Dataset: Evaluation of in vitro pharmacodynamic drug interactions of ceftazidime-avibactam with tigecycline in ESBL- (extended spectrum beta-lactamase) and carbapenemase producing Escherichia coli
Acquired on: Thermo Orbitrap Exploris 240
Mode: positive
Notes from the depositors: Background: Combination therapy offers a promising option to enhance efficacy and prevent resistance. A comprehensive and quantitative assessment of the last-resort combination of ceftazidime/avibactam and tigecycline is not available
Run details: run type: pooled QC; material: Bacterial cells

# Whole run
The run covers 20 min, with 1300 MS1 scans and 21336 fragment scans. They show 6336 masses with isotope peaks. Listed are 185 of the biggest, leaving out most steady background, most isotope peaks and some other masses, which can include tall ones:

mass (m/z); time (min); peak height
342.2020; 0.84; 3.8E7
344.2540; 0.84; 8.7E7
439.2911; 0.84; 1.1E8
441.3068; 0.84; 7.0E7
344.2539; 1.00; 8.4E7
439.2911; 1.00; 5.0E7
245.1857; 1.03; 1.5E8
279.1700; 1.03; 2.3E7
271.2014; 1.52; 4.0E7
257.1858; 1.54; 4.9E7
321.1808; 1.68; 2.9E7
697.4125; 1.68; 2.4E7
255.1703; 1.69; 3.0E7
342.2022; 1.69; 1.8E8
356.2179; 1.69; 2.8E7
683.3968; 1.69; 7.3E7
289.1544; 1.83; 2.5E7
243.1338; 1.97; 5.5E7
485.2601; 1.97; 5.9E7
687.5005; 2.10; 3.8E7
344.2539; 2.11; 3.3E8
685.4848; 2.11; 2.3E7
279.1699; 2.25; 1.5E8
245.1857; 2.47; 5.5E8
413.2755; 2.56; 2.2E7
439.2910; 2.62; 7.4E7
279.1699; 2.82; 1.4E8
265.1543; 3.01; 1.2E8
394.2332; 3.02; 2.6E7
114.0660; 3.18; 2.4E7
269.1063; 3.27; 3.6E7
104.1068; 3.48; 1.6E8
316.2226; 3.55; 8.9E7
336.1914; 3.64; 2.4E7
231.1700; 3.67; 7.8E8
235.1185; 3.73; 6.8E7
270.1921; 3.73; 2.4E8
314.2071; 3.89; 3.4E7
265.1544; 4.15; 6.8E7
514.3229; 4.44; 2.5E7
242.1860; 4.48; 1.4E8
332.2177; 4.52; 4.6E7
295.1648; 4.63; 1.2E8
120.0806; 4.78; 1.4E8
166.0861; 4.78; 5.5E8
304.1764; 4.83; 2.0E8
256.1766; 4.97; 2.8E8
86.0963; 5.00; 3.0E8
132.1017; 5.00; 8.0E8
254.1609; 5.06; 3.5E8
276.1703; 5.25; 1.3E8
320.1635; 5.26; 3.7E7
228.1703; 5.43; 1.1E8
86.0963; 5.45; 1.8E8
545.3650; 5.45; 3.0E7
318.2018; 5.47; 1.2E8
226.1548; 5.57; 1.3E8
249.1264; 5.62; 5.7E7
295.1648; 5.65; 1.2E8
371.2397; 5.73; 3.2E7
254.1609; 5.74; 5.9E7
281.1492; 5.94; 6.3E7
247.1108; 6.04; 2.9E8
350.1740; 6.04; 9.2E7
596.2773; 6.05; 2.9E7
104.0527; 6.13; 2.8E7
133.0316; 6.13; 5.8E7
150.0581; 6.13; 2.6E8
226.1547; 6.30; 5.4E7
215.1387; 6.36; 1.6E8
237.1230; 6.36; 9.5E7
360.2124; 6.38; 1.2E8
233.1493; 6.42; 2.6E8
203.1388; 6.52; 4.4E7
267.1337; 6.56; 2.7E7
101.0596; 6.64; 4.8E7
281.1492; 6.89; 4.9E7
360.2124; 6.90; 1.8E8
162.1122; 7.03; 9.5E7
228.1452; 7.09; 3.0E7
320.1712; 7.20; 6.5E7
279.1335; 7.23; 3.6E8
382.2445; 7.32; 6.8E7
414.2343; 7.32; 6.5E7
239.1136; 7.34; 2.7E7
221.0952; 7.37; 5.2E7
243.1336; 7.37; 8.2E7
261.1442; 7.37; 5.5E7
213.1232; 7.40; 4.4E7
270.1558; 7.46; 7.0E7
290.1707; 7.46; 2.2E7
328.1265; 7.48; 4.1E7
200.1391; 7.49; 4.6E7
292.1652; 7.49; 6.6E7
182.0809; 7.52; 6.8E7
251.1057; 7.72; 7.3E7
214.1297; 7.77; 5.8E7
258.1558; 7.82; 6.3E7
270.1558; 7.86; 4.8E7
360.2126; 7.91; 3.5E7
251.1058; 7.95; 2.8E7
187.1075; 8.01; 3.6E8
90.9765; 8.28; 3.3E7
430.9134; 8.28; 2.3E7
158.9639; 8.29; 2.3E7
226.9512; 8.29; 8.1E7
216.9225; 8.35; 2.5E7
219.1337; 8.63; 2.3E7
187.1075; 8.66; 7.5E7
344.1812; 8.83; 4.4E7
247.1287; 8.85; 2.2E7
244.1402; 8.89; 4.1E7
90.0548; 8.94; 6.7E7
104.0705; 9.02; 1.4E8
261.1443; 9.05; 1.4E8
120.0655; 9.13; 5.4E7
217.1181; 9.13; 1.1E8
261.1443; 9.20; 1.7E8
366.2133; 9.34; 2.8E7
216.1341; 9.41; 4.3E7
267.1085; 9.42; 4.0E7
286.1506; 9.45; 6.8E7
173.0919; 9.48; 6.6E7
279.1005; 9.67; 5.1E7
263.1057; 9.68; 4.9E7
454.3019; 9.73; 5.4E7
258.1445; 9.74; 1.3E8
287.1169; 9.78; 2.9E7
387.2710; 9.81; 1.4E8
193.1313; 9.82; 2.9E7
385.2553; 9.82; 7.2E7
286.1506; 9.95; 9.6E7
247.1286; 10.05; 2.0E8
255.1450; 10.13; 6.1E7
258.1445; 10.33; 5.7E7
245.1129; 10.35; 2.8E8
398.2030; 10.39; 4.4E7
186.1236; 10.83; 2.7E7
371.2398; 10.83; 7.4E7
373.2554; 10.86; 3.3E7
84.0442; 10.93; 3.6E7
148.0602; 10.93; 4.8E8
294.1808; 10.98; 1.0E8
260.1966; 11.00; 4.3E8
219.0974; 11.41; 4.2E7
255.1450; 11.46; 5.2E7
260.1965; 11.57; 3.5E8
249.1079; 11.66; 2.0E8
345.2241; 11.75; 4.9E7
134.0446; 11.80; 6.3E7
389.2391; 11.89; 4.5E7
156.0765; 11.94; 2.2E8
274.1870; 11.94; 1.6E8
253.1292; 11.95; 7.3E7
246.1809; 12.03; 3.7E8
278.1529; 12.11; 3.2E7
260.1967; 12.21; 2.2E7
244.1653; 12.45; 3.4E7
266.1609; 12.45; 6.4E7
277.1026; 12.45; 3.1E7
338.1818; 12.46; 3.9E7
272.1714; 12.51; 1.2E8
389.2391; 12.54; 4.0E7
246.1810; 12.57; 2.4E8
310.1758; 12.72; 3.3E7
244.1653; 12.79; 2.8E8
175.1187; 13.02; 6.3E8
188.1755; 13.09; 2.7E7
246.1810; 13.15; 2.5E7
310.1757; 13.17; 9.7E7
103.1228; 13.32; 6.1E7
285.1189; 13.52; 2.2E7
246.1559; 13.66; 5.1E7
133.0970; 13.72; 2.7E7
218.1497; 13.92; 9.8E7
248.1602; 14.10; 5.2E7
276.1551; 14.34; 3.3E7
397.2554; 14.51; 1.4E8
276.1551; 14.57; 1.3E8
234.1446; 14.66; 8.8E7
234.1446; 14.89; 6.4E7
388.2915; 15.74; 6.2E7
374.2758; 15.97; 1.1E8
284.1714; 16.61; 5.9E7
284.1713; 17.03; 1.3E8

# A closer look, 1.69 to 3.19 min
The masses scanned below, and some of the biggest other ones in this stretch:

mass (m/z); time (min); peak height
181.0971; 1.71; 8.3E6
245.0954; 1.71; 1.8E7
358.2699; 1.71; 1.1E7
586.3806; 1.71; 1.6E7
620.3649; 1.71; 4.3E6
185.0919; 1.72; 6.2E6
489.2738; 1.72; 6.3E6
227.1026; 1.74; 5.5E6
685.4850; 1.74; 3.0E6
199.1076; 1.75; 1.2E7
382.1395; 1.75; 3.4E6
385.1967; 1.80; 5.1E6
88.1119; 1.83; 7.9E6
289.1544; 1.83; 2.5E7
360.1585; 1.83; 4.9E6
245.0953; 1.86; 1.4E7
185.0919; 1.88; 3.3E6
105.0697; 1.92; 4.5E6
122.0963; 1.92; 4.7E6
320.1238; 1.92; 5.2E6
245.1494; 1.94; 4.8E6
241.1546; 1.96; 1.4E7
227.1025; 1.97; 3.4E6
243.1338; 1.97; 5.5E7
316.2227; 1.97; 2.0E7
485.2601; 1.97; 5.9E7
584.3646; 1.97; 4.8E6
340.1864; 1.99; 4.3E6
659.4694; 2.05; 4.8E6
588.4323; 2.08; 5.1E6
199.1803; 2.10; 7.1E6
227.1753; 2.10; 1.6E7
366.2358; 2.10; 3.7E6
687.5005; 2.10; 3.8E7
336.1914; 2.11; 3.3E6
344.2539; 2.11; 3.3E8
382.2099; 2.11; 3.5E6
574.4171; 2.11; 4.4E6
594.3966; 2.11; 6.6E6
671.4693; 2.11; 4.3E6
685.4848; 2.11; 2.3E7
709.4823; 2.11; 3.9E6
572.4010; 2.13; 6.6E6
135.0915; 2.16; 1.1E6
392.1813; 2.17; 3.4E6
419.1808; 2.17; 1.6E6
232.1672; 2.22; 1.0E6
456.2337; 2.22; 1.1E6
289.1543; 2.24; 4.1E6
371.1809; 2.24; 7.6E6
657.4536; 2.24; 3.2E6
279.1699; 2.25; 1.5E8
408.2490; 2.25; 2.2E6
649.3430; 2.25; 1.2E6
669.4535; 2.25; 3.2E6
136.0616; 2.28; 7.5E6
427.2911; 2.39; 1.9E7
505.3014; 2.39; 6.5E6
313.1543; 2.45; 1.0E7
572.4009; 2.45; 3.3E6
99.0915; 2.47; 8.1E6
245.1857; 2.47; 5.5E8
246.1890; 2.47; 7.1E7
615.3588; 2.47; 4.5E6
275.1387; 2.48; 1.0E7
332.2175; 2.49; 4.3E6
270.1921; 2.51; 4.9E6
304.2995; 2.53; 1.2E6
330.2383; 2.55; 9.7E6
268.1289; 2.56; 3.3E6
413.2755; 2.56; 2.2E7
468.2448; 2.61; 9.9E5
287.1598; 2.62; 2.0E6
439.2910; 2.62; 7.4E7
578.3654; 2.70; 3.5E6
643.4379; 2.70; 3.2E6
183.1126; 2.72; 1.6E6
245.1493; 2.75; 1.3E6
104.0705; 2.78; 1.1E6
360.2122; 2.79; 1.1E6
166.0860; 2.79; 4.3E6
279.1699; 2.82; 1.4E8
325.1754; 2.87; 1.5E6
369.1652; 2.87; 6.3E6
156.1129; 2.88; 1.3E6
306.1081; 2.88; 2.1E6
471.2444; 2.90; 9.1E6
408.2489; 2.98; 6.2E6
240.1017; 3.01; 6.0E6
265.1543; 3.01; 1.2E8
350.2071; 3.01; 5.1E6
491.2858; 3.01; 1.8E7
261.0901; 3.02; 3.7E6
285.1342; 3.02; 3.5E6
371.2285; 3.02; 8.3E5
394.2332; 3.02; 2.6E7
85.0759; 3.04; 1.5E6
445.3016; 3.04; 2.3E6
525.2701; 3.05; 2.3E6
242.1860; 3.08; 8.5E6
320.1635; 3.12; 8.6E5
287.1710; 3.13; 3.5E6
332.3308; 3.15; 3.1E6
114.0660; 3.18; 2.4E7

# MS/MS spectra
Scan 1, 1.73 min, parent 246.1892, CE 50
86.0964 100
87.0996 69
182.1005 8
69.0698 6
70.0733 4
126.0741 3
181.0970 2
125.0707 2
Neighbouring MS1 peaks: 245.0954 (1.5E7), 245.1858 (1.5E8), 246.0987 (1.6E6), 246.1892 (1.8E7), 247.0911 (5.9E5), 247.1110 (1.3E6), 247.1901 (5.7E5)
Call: [M+H]+ of C12H24N2O3; a weak lead is H-Leu-Ile-OH, CCC(C)C(NC(=O)C(N)CC(C)C)C(=O)O or something close to it. Confidence 0.54. Likely class: Carboxylic acids and derivatives. What was isolated is the M+1 isotope of that ion.

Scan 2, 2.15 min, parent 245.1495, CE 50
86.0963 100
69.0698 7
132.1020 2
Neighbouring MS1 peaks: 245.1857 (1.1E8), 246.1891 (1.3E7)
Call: Ion C11H21N2O4+, likely [M+H]+ of C11H20N2O4; structure open. Confidence 0.97. The spectrum may be mixed.
Peak formulas, by exact mass:
86.0963 = C5H12N+
69.0698 = C5H9+

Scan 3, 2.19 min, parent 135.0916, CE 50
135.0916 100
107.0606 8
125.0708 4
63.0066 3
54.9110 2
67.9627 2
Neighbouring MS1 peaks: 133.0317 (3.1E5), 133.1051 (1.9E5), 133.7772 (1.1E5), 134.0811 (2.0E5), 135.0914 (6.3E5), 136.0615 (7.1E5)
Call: Ion C8H11N2+, likely [M+H]+ of C8H10N2; structure open.

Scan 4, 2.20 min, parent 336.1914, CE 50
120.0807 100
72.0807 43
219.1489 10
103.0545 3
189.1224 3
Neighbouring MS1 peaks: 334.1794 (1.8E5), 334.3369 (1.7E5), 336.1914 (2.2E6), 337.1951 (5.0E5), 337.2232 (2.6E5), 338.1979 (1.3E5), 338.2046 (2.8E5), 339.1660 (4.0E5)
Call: Ion C17H26N3O4+, likely [M+H]+ of C17H25N3O4; structure open. Confidence 1.00.
Peak formulas, by exact mass:
219.1489 = C13H19N2O+
120.0807 = C8H10N+
72.0807 = C4H10N+

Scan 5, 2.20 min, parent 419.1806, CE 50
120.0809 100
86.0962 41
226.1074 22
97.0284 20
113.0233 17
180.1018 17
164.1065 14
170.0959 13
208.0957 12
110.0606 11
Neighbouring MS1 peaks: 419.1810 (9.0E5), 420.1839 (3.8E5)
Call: Ion formula probably C21H27N2O7+. Confidence 0.70.
Peak formulas, by exact mass:
226.1074 = C11H16NO4+
208.0957 = C11H14NO3+
180.1018 = C10H14NO2+
170.0959 = C12H12N+
164.1065 = C10H14NO+
120.0809 = C8H10N+
113.0233 = C5H5O3+
110.0606 = C6H8NO+
97.0284 = C5H5O2+
86.0962 = C5H12N+

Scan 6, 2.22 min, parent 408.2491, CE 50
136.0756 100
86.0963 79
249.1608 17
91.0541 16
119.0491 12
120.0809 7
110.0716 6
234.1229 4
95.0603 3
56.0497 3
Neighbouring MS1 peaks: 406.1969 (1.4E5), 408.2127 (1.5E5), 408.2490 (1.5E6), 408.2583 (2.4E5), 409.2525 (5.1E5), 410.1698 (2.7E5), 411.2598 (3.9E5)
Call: Ion C21H34N3O5+, likely [M+H]+ of C21H33N3O5; structure open. Confidence 1.00.
Ranked candidates for C21H33N3O5 [M+H]+:
Tyr-Leu-Leu, CC(C)CC(NC(=O)C(CC(C)C)NC(=O)C(N)Cc1ccc(O)cc1)C(=O)O 0.19
Neurotensin 11-13, CCC(C)C(NC(=O)C(N)Cc1ccc(O)cc1)C(=O)NC(CC(C)C)C(=O)O 0.12
Tyr-Leu-Ile, CCC(C)C(NC(=O)C(CC(C)C)NC(=O)C(N)Cc1ccc(O)cc1)C(=O)O 0.05
something else 0.64
Peak formulas, by exact mass:
234.1229 = C12H16N3O2+
136.0756 = C8H10NO+
120.0809 = C8H10N+
119.0491 = C8H7O+
110.0716 = C5H8N3+
91.0541 = C7H7+
86.0963 = C5H12N+

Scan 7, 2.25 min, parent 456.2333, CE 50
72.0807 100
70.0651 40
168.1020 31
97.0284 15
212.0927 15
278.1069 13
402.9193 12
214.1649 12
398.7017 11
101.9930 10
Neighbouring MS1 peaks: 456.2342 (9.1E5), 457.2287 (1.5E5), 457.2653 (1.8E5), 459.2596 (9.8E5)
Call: Low-mass fragments fit 168.1020 C9H14NO2+, 97.0284 C5H5O2+, 72.0807 C4H10N+, 70.0651 C4H8N+. Commonly read as 70.0651 (proline immonium), though other structures fit.

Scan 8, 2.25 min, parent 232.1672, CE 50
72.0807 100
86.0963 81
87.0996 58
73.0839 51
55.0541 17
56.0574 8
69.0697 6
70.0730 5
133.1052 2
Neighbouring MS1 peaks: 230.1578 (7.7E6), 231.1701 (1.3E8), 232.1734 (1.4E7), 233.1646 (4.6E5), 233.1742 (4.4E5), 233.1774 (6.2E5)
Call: Low-mass fragments fit 86.0963 C5H12N+, 72.0807 C4H10N+, 69.0697 C5H9+, 55.0541 C4H7+. Commonly read as 86.0963 (leucine or isoleucine immonium), though other structures fit. The spectrum may be mixed.

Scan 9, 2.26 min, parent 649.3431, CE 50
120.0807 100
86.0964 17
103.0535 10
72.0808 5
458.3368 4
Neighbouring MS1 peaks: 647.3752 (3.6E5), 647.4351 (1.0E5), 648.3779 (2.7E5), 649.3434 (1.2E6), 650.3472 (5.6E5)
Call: Low-mass fragments fit 120.0807 C8H10N+, 86.0964 C5H12N+. Commonly read as 120.0807 (phenylalanine immonium), 86.0964 (leucine or isoleucine immonium), though other structures fit.

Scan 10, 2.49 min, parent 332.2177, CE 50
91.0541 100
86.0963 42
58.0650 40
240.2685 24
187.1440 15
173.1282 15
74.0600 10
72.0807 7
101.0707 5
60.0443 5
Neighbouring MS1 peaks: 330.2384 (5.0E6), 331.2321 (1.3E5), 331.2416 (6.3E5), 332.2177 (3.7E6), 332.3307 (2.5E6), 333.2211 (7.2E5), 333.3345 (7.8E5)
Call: Ion C15H30N3O5+, likely [M+H]+ of C15H29N3O5; structure open. Confidence 0.98.
Ranked candidates for C15H29N3O5 [M+H]+:
Ile-Thr-Val, CCC(C)C(N)C(=O)NC(C(=O)NC(C(=O)O)C(C)C)C(C)O 0.50
Leu-Thr-Val, CC(C)CC(N)C(=O)NC(C(=O)NC(C(=O)O)C(C)C)C(C)O 0.08
something else 0.42
Peak formulas, by exact mass:
187.1440 = C9H19N2O2+
173.1282 = C8H17N2O2+
101.0707 = C4H9N2O+
91.0541 = C7H7+
86.0963 = C5H12N+
74.0600 = C3H8NO+
72.0807 = C4H10N+
60.0443 = C2H6NO+
58.0650 = C3H8N+

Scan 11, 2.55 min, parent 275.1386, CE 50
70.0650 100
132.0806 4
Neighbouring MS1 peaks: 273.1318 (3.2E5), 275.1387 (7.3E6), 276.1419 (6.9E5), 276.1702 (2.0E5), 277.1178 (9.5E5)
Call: Ion C15H19N2O3+, likely [M+H]+ of C15H18N2O3; structure open. Confidence 0.99. Likely class: Carboxylic acids and derivatives.
Ranked candidates for C15H18N2O3 [M+H]+:
O=C(O)C1Cc2ccccc2CN1C(=O)C1CCCN1 0.15
something else 0.85
Peak formulas, by exact mass:
132.0806 = C9H10N+
70.0650 = C4H8N+

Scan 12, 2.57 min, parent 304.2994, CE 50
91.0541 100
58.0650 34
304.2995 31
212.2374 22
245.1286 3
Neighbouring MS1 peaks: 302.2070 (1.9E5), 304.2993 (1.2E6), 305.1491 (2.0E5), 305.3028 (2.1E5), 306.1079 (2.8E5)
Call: Ion formula C21H38N+; adduct and structure open. Confidence 1.00. Likely class: Benzene and substituted derivatives.
Peak formulas, by exact mass:
304.2995 = C21H38N+ (precursor)
212.2374 = C14H30N+
91.0541 = C7H7+
58.0650 = C3H8N+

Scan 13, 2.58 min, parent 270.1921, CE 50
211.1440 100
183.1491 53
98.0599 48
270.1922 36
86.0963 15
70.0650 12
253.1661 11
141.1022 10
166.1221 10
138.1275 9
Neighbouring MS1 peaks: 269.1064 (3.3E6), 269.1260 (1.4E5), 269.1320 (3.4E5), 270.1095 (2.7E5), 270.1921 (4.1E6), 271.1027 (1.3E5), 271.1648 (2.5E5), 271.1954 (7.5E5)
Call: Ion C12H24N5O2+, likely [M+H]+ of C12H23N5O2; structure open. Confidence 0.99. Likely class: Carboxylic acids and derivatives.
Ranked candidates for C12H23N5O2 [M+H]+:
cyclo(L-Leu-Arg), CC(C)CC1NC(=O)C(CCCNC(=N)N)NC1=O 0.44
CCC(C)C1NC(=O)C(CCCNC(=N)N)NC1=O (in silico) 0.07
something else 0.49
Peak formulas, by exact mass:
270.1922 = C12H24N5O2+ (precursor)
253.1661 = C12H21N4O2+
211.1440 = C11H19N2O2+
183.1491 = C10H19N2O+
166.1221 = C10H16NO+
141.1022 = C7H13N2O+
138.1275 = C9H16N+
98.0599 = C5H8NO+
86.0963 = C5H12N+
70.0650 = C4H8N+

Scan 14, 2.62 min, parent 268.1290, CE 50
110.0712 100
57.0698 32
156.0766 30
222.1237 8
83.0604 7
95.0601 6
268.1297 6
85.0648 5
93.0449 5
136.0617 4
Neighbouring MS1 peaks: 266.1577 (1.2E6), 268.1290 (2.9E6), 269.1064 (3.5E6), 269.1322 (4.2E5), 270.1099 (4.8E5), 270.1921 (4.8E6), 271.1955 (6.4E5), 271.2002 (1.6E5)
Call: Ion C12H18N3O4+, likely [M+H]+ of C12H17N3O4; structure open. Confidence 0.95. Likely class: Carboxylic acids and derivatives.
Peak formulas, by exact mass:
268.1297 = C12H18N3O4+ (precursor)
222.1237 = C11H16N3O2+
156.0766 = C6H10N3O2+
110.0712 = C5H8N3+
95.0601 = C5H7N2+
93.0449 = C5H5N2+
85.0648 = C5H9O+
83.0604 = C4H7N2+
57.0698 = C4H9+

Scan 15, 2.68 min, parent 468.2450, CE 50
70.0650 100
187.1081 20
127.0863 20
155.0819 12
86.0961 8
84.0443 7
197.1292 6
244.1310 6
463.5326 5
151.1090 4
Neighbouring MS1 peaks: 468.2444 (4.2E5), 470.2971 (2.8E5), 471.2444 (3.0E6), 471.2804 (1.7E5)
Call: Ion C21H34N5O7+, likely [M+H]+ of C21H33N5O7; structure open. Confidence 0.98.
Peak formulas, by exact mass:
197.1292 = C10H17N2O2+
187.1081 = C8H15N2O3+
155.0819 = C7H11N2O2+
127.0863 = C6H11N2O+
86.0961 = C5H12N+
84.0443 = C4H6NO+
70.0650 = C4H8N+

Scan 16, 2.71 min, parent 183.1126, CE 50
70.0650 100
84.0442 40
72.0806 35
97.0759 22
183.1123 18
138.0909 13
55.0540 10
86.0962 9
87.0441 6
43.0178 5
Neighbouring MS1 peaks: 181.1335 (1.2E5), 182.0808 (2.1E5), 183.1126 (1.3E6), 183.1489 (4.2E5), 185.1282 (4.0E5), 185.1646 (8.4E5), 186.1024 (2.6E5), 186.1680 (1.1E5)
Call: Ion formula C9H15N2O2+; adduct and structure open. Confidence 0.97.
Peak formulas, by exact mass:
183.1123 = C9H15N2O2+ (precursor)
138.0909 = C8H12NO+
97.0759 = C5H9N2+
87.0441 = C4H7O2+
86.0962 = C5H12N+
84.0442 = C4H6NO+
72.0806 = C4H10N+
70.0650 = C4H8N+
55.0540 = C4H7+
43.0178 = C2H3O+

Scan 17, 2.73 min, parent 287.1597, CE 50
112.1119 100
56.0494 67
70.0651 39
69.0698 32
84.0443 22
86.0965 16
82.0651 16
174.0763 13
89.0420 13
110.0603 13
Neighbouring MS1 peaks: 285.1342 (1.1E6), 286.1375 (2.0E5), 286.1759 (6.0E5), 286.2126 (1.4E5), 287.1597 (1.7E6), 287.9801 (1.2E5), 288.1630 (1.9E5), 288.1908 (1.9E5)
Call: Ion formula C13H23N2O5+; adduct and structure open. Confidence 0.92. Likely class: Carboxylic acids and derivatives.
Peak formulas, by exact mass:
174.0763 = C7H12NO4+
112.1119 = C7H14N+
110.0603 = C6H8NO+
86.0965 = C5H12N+
84.0443 = C4H6NO+
82.0651 = C5H8N+
70.0651 = C4H8N+
69.0698 = C5H9+
56.0494 = C3H6N+

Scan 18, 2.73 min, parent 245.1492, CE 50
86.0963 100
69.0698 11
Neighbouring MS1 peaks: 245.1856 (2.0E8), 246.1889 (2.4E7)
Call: Ion C11H21N2O4+, likely [M+H]+ of C11H20N2O4; structure open. Confidence 0.97. Likely class: Carboxylic acids and derivatives.
Peak formulas, by exact mass:
86.0963 = C5H12N+
69.0698 = C5H9+

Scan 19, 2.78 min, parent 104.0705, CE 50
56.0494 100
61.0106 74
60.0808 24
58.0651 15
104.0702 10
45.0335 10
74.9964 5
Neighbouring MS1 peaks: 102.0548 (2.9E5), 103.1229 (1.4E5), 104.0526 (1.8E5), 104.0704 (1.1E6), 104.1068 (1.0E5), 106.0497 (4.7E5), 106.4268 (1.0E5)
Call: Ion C4H10NO2+, likely [M+H]+ of C4H9NO2; structure open. Confidence 0.99.
Peak formulas, by exact mass:
104.0702 = C4H10NO2+ (precursor)
60.0808 = C3H10N+
58.0651 = C3H8N+
56.0494 = C3H6N+
45.0335 = C2H5O+

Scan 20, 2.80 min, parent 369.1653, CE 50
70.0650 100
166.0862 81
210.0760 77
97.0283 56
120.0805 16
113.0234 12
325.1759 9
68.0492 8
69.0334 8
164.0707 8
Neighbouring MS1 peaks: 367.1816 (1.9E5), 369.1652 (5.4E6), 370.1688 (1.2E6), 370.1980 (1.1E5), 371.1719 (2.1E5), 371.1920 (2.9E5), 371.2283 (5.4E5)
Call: Ion C17H25N2O7+, likely [M+H]+ of C17H24N2O7; structure open. Confidence 0.94. Likely class: Carboxylic acids and derivatives.
Peak formulas, by exact mass:
325.1759 = C16H25N2O5+
210.0760 = C10H12NO4+
166.0862 = C9H12NO2+
164.0707 = C9H10NO2+
120.0805 = C8H10N+
113.0234 = C5H5O3+
97.0283 = C5H5O2+
70.0650 = C4H8N+
69.0334 = C4H5O+
68.0492 = C4H6N+

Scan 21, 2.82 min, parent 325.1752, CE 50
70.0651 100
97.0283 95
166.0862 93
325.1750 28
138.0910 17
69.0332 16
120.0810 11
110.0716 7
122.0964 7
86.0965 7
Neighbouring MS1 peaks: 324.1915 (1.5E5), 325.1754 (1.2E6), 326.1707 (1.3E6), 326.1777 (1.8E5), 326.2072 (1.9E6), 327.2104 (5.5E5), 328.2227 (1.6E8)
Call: Ion C16H25N2O5+, likely [M+H]+ of C16H24N2O5; structure open. Confidence 0.78.
Peak formulas, by exact mass:
325.1750 = C16H25N2O5+ (precursor)
166.0862 = C9H12NO2+
138.0910 = C8H12NO+
122.0964 = C8H12N+
120.0810 = C8H10N+
97.0283 = C5H5O2+
86.0965 = C5H12N+
70.0651 = C4H8N+
69.0332 = C4H5O+

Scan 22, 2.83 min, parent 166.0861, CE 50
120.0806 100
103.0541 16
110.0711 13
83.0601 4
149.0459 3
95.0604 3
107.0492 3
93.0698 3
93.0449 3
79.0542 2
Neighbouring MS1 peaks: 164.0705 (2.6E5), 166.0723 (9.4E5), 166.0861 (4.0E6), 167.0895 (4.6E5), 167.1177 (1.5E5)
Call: Ion formula C9H12NO2+; adduct and structure open. Confidence 1.00. Likely class: Carboxylic acids and derivatives. May be an in-source fragment.
Peak formulas, by exact mass:
120.0806 = C8H10N+
103.0541 = C8H7+

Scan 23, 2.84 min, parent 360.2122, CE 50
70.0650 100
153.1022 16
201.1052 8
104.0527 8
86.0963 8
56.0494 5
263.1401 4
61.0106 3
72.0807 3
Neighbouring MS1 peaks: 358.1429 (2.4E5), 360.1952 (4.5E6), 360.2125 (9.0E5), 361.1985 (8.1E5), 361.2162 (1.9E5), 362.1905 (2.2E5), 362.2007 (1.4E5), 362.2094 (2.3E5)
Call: Ion C16H30N3O6+, likely [M+H]+ of C16H29N3O6; structure open. Confidence 0.90.
Peak formulas, by exact mass:
153.1022 = C8H13N2O+
86.0963 = C5H12N+
70.0650 = C4H8N+
56.0494 = C3H6N+

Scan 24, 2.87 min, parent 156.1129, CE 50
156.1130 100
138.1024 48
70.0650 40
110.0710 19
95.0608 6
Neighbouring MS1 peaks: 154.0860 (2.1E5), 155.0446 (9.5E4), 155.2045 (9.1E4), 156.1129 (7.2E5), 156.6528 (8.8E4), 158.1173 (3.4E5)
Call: Ion C7H14N3O+, likely [M+H]+ of C7H13N3O; structure open. Confidence 0.97.
Peak formulas, by exact mass:
156.1130 = C7H14N3O+ (precursor)
138.1024 = C7H12N3+
110.0710 = C5H8N3+
95.0608 = C5H7N2+
70.0650 = C4H8N+

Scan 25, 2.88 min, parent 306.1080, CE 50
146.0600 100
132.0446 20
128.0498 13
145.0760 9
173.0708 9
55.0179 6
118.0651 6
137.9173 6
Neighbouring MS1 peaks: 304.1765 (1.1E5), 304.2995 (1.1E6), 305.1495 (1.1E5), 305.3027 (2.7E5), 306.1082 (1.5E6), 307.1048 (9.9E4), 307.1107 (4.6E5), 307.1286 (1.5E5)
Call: Ion C14H16N3O5+, likely [M+H]+ of C14H15N3O5; structure open. Confidence 0.96.
Ranked candidates for C14H15N3O5 [M+H]+:
NC(=O)CC(NC(=O)CC1C(=O)Nc2ccccc21)C(=O)O (in silico) 0.08
O=C(O)CNC(=O)CNC(=O)CC1C(=O)Nc2ccccc21 (in silico) 0.07
something else 0.85
Peak formulas, by exact mass:
173.0708 = C10H9N2O+
146.0600 = C9H8NO+
145.0760 = C9H9N2+
132.0446 = C8H6NO+
128.0498 = C9H6N+
118.0651 = C8H8N+
55.0179 = C3H3O+

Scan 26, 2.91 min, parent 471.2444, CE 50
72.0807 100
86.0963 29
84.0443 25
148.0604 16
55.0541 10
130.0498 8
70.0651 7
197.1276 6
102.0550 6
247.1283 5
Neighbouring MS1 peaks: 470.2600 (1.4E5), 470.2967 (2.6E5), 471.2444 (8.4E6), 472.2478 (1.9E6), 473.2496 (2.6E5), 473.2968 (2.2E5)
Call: Ion formula C21H35N4O8+; adduct and structure open. Confidence 0.90.
Peak formulas, by exact mass:
247.1283 = C10H19N2O5+
197.1276 = C10H17N2O2+
148.0604 = C5H10NO4+
130.0498 = C5H8NO3+
102.0550 = C4H8NO2+
86.0963 = C5H12N+
84.0443 = C4H6NO+
72.0807 = C4H10N+
70.0651 = C4H8N+
55.0541 = C4H7+

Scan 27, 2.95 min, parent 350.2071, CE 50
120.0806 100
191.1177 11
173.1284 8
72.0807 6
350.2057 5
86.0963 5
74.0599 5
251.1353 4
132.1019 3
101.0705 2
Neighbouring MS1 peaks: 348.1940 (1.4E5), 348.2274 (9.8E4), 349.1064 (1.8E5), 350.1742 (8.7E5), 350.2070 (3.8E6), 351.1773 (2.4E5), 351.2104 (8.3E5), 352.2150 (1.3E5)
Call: Ion C18H28N3O4+, likely [M+H]+ of C18H27N3O4; structure open. Confidence 0.99.
Ranked candidates for C18H27N3O4 [M+H]+:
Ala-Phe-Leu, CC(C)CC(NC(=O)C(Cc1ccccc1)NC(=O)C(C)N)C(=O)O 0.11
Ala-Phe-Ile, CCC(C)C(NC(=O)C(Cc1ccccc1)NC(=O)C(C)N)C(=O)O 0.06
something else 0.83
Peak formulas, by exact mass:
350.2057 = C18H28N3O4+ (precursor)
191.1177 = C11H15N2O+
173.1284 = C8H17N2O2+
120.0806 = C8H10N+
86.0963 = C5H12N+
74.0599 = C3H8NO+
72.0807 = C4H10N+

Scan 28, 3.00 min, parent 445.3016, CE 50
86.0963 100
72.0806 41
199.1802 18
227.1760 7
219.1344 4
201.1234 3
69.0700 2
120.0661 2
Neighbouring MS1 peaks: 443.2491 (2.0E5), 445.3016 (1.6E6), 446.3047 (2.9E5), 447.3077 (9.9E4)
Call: Ion C21H41N4O6+, likely [M+H]+ of C21H40N4O6; structure open. Confidence 0.99.
Peak formulas, by exact mass:
227.1760 = C12H23N2O2+
199.1802 = C11H23N2O+
86.0963 = C5H12N+
72.0806 = C4H10N+

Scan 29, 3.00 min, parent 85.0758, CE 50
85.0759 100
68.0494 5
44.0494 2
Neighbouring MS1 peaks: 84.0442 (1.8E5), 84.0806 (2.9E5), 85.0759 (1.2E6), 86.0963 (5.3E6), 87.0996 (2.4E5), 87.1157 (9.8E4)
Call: Ion formula C4H9N2+; adduct and structure open. Confidence 1.00.
Peak formulas, by exact mass:
85.0759 = C4H9N2+ (precursor)
68.0494 = C4H6N+
44.0494 = C2H6N+

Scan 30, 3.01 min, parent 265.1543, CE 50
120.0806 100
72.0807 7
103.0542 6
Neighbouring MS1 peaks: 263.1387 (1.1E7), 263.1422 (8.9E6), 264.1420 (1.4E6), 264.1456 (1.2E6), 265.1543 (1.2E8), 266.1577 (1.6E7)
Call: Ion formula C14H21N2O3+; adduct and structure open. Confidence 1.00.
Peak formulas, by exact mass:
120.0806 = C8H10N+
103.0542 = C8H7+
72.0807 = C4H10N+

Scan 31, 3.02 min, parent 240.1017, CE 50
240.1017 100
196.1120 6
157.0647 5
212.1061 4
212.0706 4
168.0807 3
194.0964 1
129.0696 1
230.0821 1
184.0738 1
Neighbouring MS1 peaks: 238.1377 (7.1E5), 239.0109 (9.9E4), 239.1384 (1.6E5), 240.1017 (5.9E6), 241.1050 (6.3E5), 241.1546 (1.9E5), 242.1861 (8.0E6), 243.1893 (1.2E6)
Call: Ion formula C15H14NO2+; adduct and structure open. Confidence 0.99.
Peak formulas, by exact mass:
240.1017 = C15H14NO2+ (precursor)
212.1061 = C14H14NO+
212.0706 = C13H10NO2+
196.1120 = C14H14N+
194.0964 = C14H12N+
168.0807 = C12H10N+
157.0647 = C11H9O+
129.0696 = C10H9+

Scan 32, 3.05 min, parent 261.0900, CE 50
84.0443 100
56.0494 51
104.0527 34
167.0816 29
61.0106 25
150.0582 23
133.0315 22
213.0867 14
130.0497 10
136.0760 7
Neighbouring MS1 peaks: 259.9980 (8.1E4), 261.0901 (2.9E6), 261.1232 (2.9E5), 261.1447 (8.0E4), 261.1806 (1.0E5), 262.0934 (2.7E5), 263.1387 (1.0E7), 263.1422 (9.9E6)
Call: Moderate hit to PyroGlu-Met, CSCCC(NC(=O)C1CCC(=O)N1)C(=O)O; C10H16N2O4S as [M+H]+. The formula is firmer than the structure. Class: Organic acids and derivatives > Carboxylic acids and derivatives.
Peak formulas, by exact mass:
213.0867 = C9H13N2O4+
167.0816 = C8H11N2O2+
150.0582 = C5H12NO2S+
133.0315 = C5H9O2S+
130.0497 = C5H8NO3+
104.0527 = C4H10NS+
84.0443 = C4H6NO+

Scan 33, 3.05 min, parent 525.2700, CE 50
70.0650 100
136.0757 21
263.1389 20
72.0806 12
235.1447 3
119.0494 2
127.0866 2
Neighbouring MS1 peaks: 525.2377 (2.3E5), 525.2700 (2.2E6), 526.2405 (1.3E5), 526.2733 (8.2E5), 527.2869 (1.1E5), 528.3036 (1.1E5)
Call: Ion formula C28H37N4O6+; adduct and structure open. Confidence 0.97.
Ranked candidates:
CC(C)C(NC(=O)C(N)Cc1ccc(O)cc1)C(=O)N1CCCC1C(=O)NC(Cc1ccccc1)C(=O)O as [M+H]+ (in silico) 0.08
Prolylyphenylalanine, O=C(O)C(Cc1ccccc1)NC(=O)C1CCCN1 as [2M+H]+ 0.04
something else 0.88
Peak formulas, by exact mass:
263.1389 = C14H19N2O3+
136.0757 = C8H10NO+
72.0806 = C4H10N+
70.0650 = C4H8N+

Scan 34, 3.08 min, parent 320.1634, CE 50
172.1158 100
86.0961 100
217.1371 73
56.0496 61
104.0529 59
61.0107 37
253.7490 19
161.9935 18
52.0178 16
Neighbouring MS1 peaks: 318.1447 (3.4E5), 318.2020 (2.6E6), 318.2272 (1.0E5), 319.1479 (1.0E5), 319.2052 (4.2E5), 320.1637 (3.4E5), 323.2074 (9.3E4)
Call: Ion C13H26N3O4S+, likely [M+H]+ of C13H25N3O4S; structure open. Confidence 0.98.
Ranked candidates for C13H25N3O4S [M+H]+:
Met-Ile-Gly, CCC(C)C(NC(=O)C(N)CCSC)C(=O)NCC(=O)O 0.35
Met-Leu-Gly, CSCCC(N)C(=O)NC(CC(C)C)C(=O)NCC(=O)O 0.08
something else 0.57
Peak formulas, by exact mass:
217.1371 = C10H21N2OS+
172.1158 = C9H18NS+
104.0529 = C4H10NS+
86.0961 = C5H12N+
61.0107 = C2H5S+
56.0496 = C3H6N+
52.0178 = C3H2N+

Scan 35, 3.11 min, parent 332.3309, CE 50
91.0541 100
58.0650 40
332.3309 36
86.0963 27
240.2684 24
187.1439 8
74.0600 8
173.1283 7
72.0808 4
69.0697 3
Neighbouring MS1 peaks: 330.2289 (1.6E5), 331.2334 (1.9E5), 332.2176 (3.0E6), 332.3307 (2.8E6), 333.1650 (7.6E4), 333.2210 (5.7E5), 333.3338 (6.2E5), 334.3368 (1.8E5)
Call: [M]+ of C23H42N: Benzyl-dimethyl-tetradecylammonium, CCCCCCCCCCCCCC[N+](C)(C)Cc1ccccc1, or an isomer much like it. Confidence 0.92. Likely class: Benzene and substituted derivatives.
Peak formulas, by exact mass:
332.3309 = C23H42N+ (precursor)
240.2684 = C16H34N+
91.0541 = C7H7+
86.0963 = C5H12N+
58.0650 = C3H8N+

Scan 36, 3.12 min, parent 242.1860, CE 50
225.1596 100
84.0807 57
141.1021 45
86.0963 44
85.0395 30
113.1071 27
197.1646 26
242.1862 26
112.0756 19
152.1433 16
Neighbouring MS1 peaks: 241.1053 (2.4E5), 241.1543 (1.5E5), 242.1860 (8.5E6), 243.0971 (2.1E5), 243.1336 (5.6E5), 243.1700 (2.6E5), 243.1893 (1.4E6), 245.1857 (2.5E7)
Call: Ion C12H24N3O2+, likely [M+H]+ of C12H23N3O2; structure open. Confidence 0.74.
Ranked candidates for C12H23N3O2 [M+H]+:
3-(4-aminobutyl)-6-(2-methylpropyl)piperazine-2,5-dione, CC(C)CC1NC(=O)C(CCCCN)NC1=O 0.34
3-(4-aminobutyl)-6-[(2S)-butan-2-yl]piperazine-2,5-dione, CCC(C)C1NC(=O)C(CCCCN)NC1=O (in silico) 0.12
something else 0.54
Peak formulas, by exact mass:
242.1862 = C12H24N3O2+ (precursor)
225.1596 = C12H21N2O2+
197.1646 = C11H21N2O+
152.1433 = C10H18N+
141.1021 = C7H13N2O+
113.1071 = C6H13N2+
112.0756 = C6H10NO+
86.0963 = C5H12N+
85.0395 = C3H5N2O+
84.0807 = C5H10N+

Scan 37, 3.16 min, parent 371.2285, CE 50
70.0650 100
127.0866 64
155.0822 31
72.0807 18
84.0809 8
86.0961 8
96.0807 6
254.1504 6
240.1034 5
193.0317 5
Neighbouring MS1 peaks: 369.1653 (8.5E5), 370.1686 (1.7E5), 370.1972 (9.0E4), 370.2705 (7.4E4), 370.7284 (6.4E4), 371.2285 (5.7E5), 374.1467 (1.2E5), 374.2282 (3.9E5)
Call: Ion C17H31N4O5+, likely [M+H]+ of C17H30N4O5; structure open. Confidence 0.99. Likely class: Polypeptides.
Ranked candidates for C17H30N4O5 [M+H]+:
CC(C)C(NC(=O)C(NC(=O)C1CCCN1C(=O)CN)C(C)C)C(=O)O (in silico) 0.22
something else 0.78
Peak formulas, by exact mass:
254.1504 = C12H20N3O3+
155.0822 = C7H11N2O2+
127.0866 = C6H11N2O+
96.0807 = C6H10N+
86.0961 = C5H12N+
84.0809 = C5H10N+
72.0807 = C4H10N+
70.0650 = C4H8N+

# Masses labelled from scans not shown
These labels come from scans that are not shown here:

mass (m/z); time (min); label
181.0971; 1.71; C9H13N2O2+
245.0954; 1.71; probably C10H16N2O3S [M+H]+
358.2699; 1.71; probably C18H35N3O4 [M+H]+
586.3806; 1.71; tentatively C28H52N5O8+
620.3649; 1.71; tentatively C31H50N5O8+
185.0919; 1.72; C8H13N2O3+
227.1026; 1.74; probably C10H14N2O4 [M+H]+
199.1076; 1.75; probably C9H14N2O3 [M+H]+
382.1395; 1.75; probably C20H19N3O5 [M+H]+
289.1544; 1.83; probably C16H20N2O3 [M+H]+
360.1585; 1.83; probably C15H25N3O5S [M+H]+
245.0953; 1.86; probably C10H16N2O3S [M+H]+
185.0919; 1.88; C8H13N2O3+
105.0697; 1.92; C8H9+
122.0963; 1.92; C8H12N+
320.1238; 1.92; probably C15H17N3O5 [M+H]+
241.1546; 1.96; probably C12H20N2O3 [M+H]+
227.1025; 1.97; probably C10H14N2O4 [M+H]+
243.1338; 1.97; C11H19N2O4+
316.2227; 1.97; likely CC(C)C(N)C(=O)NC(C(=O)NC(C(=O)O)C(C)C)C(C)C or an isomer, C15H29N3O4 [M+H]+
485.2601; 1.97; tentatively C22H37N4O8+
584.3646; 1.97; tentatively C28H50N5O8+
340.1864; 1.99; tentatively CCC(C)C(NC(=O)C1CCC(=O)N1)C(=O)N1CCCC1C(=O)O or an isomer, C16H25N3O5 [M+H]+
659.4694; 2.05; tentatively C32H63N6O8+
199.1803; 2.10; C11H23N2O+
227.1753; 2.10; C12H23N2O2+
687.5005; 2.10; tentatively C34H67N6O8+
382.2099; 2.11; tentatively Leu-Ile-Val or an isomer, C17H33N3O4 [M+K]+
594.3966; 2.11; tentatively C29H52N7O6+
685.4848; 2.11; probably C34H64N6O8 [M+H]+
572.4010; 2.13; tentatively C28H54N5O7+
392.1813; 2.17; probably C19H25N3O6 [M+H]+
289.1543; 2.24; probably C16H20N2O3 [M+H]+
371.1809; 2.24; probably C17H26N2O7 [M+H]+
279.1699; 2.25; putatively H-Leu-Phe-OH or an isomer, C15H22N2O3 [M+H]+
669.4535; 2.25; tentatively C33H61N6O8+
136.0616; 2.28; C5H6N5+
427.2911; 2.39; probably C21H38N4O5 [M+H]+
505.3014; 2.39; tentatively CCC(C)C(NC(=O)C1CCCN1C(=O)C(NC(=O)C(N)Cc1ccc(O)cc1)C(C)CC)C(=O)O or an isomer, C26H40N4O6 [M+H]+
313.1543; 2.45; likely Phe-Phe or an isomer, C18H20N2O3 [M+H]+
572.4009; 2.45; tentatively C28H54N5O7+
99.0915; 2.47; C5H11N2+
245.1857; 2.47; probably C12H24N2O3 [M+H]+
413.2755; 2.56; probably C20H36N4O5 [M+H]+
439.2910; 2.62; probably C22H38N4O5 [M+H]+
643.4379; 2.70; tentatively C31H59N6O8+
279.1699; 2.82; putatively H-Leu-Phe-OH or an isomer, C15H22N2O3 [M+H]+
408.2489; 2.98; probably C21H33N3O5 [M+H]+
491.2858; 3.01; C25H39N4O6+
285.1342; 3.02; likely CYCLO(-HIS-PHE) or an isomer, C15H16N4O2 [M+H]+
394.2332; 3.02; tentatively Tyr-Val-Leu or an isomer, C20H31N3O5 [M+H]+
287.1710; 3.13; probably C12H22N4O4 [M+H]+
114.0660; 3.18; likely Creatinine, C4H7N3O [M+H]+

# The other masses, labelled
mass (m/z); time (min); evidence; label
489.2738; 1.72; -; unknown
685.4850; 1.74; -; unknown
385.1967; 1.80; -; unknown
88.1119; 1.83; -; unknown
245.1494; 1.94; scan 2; probably C11H20N2O4 [M+H]+ (the spectrum may be mixed)
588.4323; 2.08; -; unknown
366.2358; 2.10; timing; probably [M+Na]+ of the molecule that gives 382.2099 (tentatively Leu-Ile-Val or an isomer)
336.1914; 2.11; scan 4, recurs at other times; probably C17H25N3O4 [M+H]+ (perhaps background, or a peak's tail)
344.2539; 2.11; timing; probably [M+H]+ of the molecule that gives 382.2099 (tentatively Leu-Ile-Val or an isomer)
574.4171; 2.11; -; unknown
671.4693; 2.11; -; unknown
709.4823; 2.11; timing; probably [2M+Na]+ of the molecule that gives 382.2099 (tentatively Leu-Ile-Val or an isomer)
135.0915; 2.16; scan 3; probably C8H10N2 [M+H]+
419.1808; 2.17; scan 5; tentatively C21H27N2O7+
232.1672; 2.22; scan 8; unknown
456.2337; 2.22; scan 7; unknown
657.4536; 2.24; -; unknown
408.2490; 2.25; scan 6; probably C21H33N3O5 [M+H]+
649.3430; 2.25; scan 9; unknown
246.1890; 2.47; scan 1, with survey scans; probably an isotope peak of 245.1857
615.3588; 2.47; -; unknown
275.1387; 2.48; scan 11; probably C15H18N2O3 [M+H]+
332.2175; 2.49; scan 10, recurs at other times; probably C15H29N3O5 [M+H]+ (perhaps background, or a peak's tail)
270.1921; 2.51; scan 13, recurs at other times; probably C12H23N5O2 [M+H]+ (perhaps background, or a peak's tail)
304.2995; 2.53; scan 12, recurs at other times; C21H38N+ (perhaps background, or a peak's tail)
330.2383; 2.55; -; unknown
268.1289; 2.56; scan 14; probably C12H17N3O4 [M+H]+
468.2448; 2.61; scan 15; probably C21H33N5O7 [M+H]+
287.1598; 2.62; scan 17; C13H23N2O5+
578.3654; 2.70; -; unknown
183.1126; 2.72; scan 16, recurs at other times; C9H15N2O2+ (perhaps background, or a peak's tail)
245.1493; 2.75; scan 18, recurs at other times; probably C11H20N2O4 [M+H]+ (perhaps background, or a peak's tail)
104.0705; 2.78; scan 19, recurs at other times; probably C4H9NO2 [M+H]+ (perhaps background, or a peak's tail)
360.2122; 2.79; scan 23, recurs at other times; probably C16H29N3O6 [M+H]+ (perhaps background, or a peak's tail)
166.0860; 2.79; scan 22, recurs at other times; C9H12NO2+ (perhaps background, or a peak's tail)
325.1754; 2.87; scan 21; probably C16H24N2O5 [M+H]+
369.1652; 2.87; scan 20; probably C17H24N2O7 [M+H]+
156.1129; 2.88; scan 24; probably C7H13N3O [M+H]+
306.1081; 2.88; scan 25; probably C14H15N3O5 [M+H]+
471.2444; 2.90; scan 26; C21H35N4O8+
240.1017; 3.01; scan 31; C15H14NO2+
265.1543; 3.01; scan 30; C14H21N2O3+
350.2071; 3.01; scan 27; probably C18H27N3O4 [M+H]+
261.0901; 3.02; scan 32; tentatively PyroGlu-Met or an isomer, C10H16N2O4S [M+H]+
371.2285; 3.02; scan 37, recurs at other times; probably C17H30N4O5 [M+H]+ (perhaps background, or a peak's tail)
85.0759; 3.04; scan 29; C4H9N2+
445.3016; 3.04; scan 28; probably C21H40N4O6 [M+H]+
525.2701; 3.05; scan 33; C28H37N4O6+
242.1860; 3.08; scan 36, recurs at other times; probably C12H23N3O2 [M+H]+ (perhaps background, or a peak's tail)
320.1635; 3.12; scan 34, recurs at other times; probably C13H25N3O4S [M+H]+ (perhaps background, or a peak's tail)
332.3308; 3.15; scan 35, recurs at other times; Benzyl-dimethyl-tetradecylammonium or an isomer, C23H42N [M]+, usually a lab contaminant (perhaps background, or a peak's tail)

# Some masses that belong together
- At 2.11 min, 4 masses probably come from one molecule, tentatively Leu-Ile-Val or an isomer (C17H33N3O4): 382.2099 [M+K]+, 344.2539 [M+H]+, 366.2358 [M+Na]+ and 709.4823 [2M+Na]+.